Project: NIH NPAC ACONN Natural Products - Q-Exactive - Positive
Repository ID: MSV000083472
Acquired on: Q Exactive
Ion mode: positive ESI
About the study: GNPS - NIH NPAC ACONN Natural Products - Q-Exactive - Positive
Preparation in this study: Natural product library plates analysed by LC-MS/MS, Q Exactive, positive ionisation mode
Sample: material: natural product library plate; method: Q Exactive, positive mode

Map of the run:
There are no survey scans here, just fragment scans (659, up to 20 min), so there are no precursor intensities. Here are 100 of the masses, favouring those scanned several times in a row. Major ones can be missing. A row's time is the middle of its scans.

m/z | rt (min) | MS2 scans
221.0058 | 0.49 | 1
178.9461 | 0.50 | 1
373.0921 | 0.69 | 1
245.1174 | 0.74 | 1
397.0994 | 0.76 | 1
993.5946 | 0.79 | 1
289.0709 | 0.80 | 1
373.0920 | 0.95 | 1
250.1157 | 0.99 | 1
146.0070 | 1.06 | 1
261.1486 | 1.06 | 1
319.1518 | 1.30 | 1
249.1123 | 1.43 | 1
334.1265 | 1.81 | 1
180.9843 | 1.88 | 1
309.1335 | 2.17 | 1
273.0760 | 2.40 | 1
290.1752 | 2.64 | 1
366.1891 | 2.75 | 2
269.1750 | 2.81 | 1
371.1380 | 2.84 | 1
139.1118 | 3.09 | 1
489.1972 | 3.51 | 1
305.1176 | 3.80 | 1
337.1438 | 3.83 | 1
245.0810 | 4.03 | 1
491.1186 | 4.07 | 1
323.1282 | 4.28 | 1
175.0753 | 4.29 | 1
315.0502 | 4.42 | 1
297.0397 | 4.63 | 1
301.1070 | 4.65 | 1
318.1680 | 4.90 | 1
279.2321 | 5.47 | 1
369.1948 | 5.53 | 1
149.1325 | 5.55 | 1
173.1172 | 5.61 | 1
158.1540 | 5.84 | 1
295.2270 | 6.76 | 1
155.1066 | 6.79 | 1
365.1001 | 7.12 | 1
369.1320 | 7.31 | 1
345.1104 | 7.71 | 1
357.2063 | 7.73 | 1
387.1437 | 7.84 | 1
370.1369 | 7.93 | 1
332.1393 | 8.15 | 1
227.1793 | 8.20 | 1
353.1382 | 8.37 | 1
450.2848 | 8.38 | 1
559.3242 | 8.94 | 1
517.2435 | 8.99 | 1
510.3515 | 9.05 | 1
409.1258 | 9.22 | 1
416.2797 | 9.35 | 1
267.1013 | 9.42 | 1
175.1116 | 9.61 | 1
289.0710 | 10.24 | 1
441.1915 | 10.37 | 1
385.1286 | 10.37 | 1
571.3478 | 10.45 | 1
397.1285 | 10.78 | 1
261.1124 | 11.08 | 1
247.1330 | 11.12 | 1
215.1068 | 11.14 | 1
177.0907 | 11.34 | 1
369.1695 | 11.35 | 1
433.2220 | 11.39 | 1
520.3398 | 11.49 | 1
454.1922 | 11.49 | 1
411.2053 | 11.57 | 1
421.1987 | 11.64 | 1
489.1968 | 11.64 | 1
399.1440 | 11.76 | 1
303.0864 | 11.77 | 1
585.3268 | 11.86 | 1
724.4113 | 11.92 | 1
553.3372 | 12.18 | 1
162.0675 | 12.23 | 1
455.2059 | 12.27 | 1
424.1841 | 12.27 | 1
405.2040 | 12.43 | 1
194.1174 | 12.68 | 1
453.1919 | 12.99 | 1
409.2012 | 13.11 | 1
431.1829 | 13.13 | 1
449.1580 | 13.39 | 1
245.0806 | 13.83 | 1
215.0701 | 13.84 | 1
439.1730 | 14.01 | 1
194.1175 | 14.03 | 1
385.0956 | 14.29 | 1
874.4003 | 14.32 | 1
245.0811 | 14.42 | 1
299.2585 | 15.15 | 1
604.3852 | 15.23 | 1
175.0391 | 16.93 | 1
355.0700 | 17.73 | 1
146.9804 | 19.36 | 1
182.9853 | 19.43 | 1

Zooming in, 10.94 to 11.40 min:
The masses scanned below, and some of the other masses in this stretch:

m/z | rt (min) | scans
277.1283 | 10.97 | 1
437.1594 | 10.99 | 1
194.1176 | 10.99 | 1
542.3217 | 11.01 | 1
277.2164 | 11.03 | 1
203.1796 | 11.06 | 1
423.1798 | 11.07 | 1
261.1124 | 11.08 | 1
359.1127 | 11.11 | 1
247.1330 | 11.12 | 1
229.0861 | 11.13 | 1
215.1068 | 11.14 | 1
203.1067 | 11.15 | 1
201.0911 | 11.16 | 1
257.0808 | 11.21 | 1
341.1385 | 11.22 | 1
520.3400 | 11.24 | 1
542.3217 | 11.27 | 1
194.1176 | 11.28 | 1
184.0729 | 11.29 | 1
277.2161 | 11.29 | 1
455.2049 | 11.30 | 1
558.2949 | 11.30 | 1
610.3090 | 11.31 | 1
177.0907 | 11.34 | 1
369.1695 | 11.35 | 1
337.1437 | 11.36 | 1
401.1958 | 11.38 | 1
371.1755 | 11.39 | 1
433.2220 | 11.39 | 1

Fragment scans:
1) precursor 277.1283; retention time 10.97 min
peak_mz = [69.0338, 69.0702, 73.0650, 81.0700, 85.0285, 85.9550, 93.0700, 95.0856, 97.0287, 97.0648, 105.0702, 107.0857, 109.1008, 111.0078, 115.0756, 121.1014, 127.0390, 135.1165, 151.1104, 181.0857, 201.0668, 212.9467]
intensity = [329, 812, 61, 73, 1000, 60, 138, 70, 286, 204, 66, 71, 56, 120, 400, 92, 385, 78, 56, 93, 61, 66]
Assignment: Fragment formulas: 115.0756 C6H11O2+, 85.0285 C4H5O2+, 69.0702 C5H9+. The ion is C12H21O7+.

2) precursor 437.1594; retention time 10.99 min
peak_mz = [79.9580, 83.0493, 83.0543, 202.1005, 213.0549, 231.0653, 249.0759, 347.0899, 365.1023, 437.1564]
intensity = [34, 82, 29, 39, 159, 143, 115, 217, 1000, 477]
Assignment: Peaks explained: 365.1023 C21H17O6+, 231.0653 C13H11O4+, 213.0549 C13H9O3+. Ion C25H25O7+, likely [M+H]+ of C25H24O7; structure open.

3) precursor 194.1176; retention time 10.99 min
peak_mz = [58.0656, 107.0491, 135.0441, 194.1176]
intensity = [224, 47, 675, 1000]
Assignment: Fragments: 135.0441 C8H7O2+, 107.0491 C7H7O+, 58.0656 C3H8N+. Tentatively (4-carboxyphenyl)methyl-trimethylazanium, C[N+](C)(C)Cc1ccc(C(=O)O)cc1 (C11H16NO2, [M]+).
Chance of each structure for C11H16NO2 [M]+: (4-carboxyphenyl)methyl-trimethylazanium, C[N+](C)(C)Cc1ccc(C(=O)O)cc1 0.58; (3-carboxyphenyl)methyl-trimethylazanium, C[N+](C)(C)Cc1cccc(C(=O)O)c1 0.06; not listed 0.36

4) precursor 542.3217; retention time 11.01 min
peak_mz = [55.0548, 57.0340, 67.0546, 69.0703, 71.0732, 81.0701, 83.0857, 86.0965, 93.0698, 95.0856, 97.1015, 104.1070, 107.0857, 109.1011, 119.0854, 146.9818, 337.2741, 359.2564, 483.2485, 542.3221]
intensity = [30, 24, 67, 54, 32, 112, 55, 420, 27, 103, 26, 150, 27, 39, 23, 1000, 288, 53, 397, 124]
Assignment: Fragment formulas: 483.2485 C23H41NaO7P+, 146.9818 C2H5NaO4P+, 86.0965 C5H12N+. Ion C26H50NNaO7P+, likely [M+Na]+ of C26H50NO7P; structure open.

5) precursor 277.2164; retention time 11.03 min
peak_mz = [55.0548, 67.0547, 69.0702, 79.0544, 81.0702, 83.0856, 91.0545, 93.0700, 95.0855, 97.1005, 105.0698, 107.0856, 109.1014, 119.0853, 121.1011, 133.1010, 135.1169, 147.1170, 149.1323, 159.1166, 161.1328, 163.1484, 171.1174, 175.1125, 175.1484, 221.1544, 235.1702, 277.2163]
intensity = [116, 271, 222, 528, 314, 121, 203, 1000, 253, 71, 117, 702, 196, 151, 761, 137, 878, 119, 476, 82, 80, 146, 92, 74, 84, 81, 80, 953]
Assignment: Peaks explained: 149.1323 C11H17+, 135.1169 C10H15+, 121.1011 C9H13+, 107.0856 C8H11+, 93.0700 C7H9+, 79.0544 C6H7+. The ion is C18H29O2+.

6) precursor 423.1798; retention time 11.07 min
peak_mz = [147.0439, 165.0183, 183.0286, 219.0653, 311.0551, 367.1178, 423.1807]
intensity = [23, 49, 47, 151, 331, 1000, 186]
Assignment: Fragments: 367.1178 C21H19O6+, 311.0551 C17H11O6+, 219.0653 C12H11O4+, 183.0286 C8H7O5+, 165.0183 C8H5O4+. Ion C25H27O6+, likely [M+H]+ of C25H26O6; structure open.

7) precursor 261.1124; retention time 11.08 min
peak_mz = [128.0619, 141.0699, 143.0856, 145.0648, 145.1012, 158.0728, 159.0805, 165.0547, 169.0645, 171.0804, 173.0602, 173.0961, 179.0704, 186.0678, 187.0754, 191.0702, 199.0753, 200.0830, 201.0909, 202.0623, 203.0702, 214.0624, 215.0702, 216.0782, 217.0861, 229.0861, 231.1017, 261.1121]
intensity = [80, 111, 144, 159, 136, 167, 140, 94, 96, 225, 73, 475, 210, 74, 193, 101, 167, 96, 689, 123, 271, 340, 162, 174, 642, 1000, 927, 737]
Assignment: Peaks explained: 231.1017 C14H15O3+, 229.0861 C14H13O3+. The ion is C15H17O4+.

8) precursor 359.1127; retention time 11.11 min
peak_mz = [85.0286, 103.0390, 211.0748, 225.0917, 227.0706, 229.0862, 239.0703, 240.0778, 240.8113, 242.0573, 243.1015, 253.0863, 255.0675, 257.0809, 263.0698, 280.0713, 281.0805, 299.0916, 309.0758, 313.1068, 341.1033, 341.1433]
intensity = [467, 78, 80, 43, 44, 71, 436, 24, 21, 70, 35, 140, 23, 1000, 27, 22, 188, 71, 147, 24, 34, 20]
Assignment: Assigned ions: 257.0809 C15H13O4+, 239.0703 C15H11O3+, 85.0286 C4H5O2+. The ion is C19H19O7+.

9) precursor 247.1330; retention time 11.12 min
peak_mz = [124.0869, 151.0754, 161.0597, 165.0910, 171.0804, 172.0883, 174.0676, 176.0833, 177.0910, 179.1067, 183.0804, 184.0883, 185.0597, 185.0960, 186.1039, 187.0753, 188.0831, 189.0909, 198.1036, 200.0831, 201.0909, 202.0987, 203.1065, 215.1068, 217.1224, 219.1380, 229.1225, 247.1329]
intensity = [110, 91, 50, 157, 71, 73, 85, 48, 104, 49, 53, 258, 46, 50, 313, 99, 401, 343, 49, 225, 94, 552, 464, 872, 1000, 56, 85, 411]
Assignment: Assigned product ions: 217.1224 C14H17O2+, 215.1068 C14H15O2+, 203.1065 C13H15O2+. The ion is C15H19O3+.

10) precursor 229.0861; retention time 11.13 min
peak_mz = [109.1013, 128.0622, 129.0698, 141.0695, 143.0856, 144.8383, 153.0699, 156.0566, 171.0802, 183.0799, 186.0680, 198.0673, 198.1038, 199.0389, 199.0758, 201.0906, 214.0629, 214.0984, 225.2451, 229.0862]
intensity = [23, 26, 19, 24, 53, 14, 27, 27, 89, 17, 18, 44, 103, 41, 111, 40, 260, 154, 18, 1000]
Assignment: Fragment formulas: 199.0758 C13H11O2+, 199.0389 C12H7O3+, 171.0802 C12H11O+, 143.0856 C11H11+. The ion is C14H13O3+.

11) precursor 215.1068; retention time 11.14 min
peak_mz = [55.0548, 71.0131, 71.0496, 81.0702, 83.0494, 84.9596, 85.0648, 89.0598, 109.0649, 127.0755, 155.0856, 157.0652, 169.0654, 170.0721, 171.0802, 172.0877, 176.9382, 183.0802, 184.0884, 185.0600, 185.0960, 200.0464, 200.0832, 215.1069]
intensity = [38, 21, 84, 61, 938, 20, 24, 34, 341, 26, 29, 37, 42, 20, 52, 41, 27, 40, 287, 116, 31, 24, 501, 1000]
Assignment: Peaks explained: 185.0600 C12H9O2+, 171.0802 C12H11O+, 109.0649 C7H9O+, 83.0494 C5H7O+, 81.0702 C6H9+, 71.0496 C4H7O+. The ion is C14H15O2+.

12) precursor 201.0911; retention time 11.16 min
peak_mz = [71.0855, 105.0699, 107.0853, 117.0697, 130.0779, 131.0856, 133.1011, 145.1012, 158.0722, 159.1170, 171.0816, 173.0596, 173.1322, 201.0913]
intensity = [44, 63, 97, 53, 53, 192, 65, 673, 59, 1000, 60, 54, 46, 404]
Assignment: Fragments: 173.0596 C11H9O2+, 145.1012 C11H13+, 131.0856 C10H11+, 105.0699 C8H9+. The ion is C13H13O2+.

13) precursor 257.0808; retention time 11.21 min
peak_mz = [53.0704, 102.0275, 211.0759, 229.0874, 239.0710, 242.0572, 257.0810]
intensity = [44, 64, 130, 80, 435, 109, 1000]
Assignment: Fragment formulas: 239.0710 C15H11O3+, 211.0759 C14H11O2+. The ion is C15H13O4+.

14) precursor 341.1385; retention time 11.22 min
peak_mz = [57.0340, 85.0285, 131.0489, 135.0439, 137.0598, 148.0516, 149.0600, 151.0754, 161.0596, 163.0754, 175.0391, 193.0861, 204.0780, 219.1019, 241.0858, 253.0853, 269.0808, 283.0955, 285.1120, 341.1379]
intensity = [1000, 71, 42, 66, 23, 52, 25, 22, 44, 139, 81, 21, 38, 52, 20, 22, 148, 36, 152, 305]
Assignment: Fragment formulas: 285.1120 C17H17O4+, 57.0340 C3H5O+. The ion is C20H21O5+. Class: 2-arylbenzofuran flavonoids.

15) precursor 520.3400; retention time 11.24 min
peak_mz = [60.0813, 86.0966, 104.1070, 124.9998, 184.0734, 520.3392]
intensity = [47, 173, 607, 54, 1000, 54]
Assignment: Assigned product ions: 184.0734 C5H15NO4P+, 124.9998 C2H6O4P+, 104.1070 C5H14NO+, 86.0966 C5H12N+. [M+H]+ of LPC 18:2, C26H50NO7P (rule-based lipid annotation).

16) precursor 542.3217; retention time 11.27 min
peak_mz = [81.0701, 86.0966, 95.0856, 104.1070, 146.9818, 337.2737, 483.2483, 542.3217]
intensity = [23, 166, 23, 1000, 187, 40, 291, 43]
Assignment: Comes out with scan 15, and together they fit one molecule, C26H50NO7P, as [M+H]+ there and [M+Na]+ here. The ion is then C26H50NNaO7P+.

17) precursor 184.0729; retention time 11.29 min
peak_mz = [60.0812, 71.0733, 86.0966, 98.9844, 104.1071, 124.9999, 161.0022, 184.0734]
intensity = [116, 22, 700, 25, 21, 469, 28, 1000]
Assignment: The ion is C5H15NO4P+.

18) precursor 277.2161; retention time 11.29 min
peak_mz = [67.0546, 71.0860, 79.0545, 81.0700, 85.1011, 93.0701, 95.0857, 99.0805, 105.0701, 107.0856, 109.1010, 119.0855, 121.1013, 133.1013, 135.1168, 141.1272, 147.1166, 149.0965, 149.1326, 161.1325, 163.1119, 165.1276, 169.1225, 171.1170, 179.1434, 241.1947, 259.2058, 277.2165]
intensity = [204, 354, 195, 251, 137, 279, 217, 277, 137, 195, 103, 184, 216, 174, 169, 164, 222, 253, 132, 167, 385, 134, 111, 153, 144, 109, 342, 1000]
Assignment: Assigned ions: 259.2058 C18H27O+, 163.1119 C11H15O+, 149.0965 C10H13O+, 99.0805 C6H11O+, 93.0701 C7H9+, 71.0860 C5H11+. The ion is C18H29O2+.

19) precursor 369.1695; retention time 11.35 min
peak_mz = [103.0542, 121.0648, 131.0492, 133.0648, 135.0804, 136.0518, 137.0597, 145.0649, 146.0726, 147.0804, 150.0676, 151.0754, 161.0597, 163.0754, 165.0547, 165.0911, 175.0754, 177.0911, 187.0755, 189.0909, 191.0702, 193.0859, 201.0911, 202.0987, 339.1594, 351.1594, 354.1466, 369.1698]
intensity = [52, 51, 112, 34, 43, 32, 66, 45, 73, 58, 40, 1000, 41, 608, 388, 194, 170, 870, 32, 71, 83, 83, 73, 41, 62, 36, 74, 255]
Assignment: Fragments: 177.0911 C11H13O2+, 175.0754 C11H11O2+, 165.0911 C10H13O2+, 165.0547 C9H9O3+, 163.0754 C10H11O2+, 151.0754 C9H11O2+. The ion is C22H25O5+.

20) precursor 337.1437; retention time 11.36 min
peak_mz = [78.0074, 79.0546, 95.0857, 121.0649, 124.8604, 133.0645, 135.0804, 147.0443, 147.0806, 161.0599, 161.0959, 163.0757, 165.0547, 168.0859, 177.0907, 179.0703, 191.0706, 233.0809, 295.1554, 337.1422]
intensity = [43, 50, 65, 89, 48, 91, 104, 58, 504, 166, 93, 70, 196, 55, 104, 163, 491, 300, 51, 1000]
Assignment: Fragments: 191.0706 C11H11O3+, 147.0806 C10H11O+. Best ion formula, uncertain: C21H21O4+.

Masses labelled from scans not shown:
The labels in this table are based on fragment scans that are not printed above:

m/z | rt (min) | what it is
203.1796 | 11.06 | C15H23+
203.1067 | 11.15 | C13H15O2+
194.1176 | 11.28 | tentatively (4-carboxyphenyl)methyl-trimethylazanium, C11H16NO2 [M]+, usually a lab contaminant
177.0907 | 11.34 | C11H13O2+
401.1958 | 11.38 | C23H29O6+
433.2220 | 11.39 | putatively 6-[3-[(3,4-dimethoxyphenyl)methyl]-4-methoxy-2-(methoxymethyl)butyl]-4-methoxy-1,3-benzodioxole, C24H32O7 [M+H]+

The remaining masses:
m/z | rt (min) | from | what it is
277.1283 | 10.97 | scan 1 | C12H21O7+
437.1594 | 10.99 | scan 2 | probably C25H24O7 [M+H]+
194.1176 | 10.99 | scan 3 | tentatively (4-carboxyphenyl)methyl-trimethylazanium, C11H16NO2 [M]+, usually a lab contaminant
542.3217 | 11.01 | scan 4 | probably C26H50NO7P [M+Na]+
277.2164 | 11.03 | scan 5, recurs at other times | C18H29O2+ (perhaps background, or a peak's tail)
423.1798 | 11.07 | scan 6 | probably C25H26O6 [M+H]+
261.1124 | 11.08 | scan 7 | C15H17O4+
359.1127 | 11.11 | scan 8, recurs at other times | C19H19O7+ (perhaps background, or a peak's tail)
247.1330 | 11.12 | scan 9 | C15H19O3+
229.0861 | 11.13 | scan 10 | C14H13O3+
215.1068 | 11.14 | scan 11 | C14H15O2+
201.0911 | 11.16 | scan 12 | probably C13H13O2+
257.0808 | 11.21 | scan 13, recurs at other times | C15H13O4+ (perhaps background, or a peak's tail)
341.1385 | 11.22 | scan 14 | C20H21O5+
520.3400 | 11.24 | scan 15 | LPC 18:2, C26H50NO7P [M+H]+
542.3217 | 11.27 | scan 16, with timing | probably [M+Na]+ of the molecule that gives 520.3400 (LPC 18:2)
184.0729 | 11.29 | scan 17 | C5H15NO4P+
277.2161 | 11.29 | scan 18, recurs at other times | C18H29O2+ (perhaps background, or a peak's tail)
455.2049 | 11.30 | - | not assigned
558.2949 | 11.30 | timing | probably [M+K]+ of the molecule that gives 520.3400 (LPC 18:2)
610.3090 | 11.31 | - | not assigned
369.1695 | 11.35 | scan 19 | C22H25O5+
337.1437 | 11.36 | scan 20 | tentatively C21H21O4+
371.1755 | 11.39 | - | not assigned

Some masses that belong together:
- At 11.24 min, 3 masses probably come from one molecule, LPC 18:2 (C26H50NO7P): 520.3400 [M+H]+, 542.3217 [M+Na]+ and 558.2949 [M+K]+.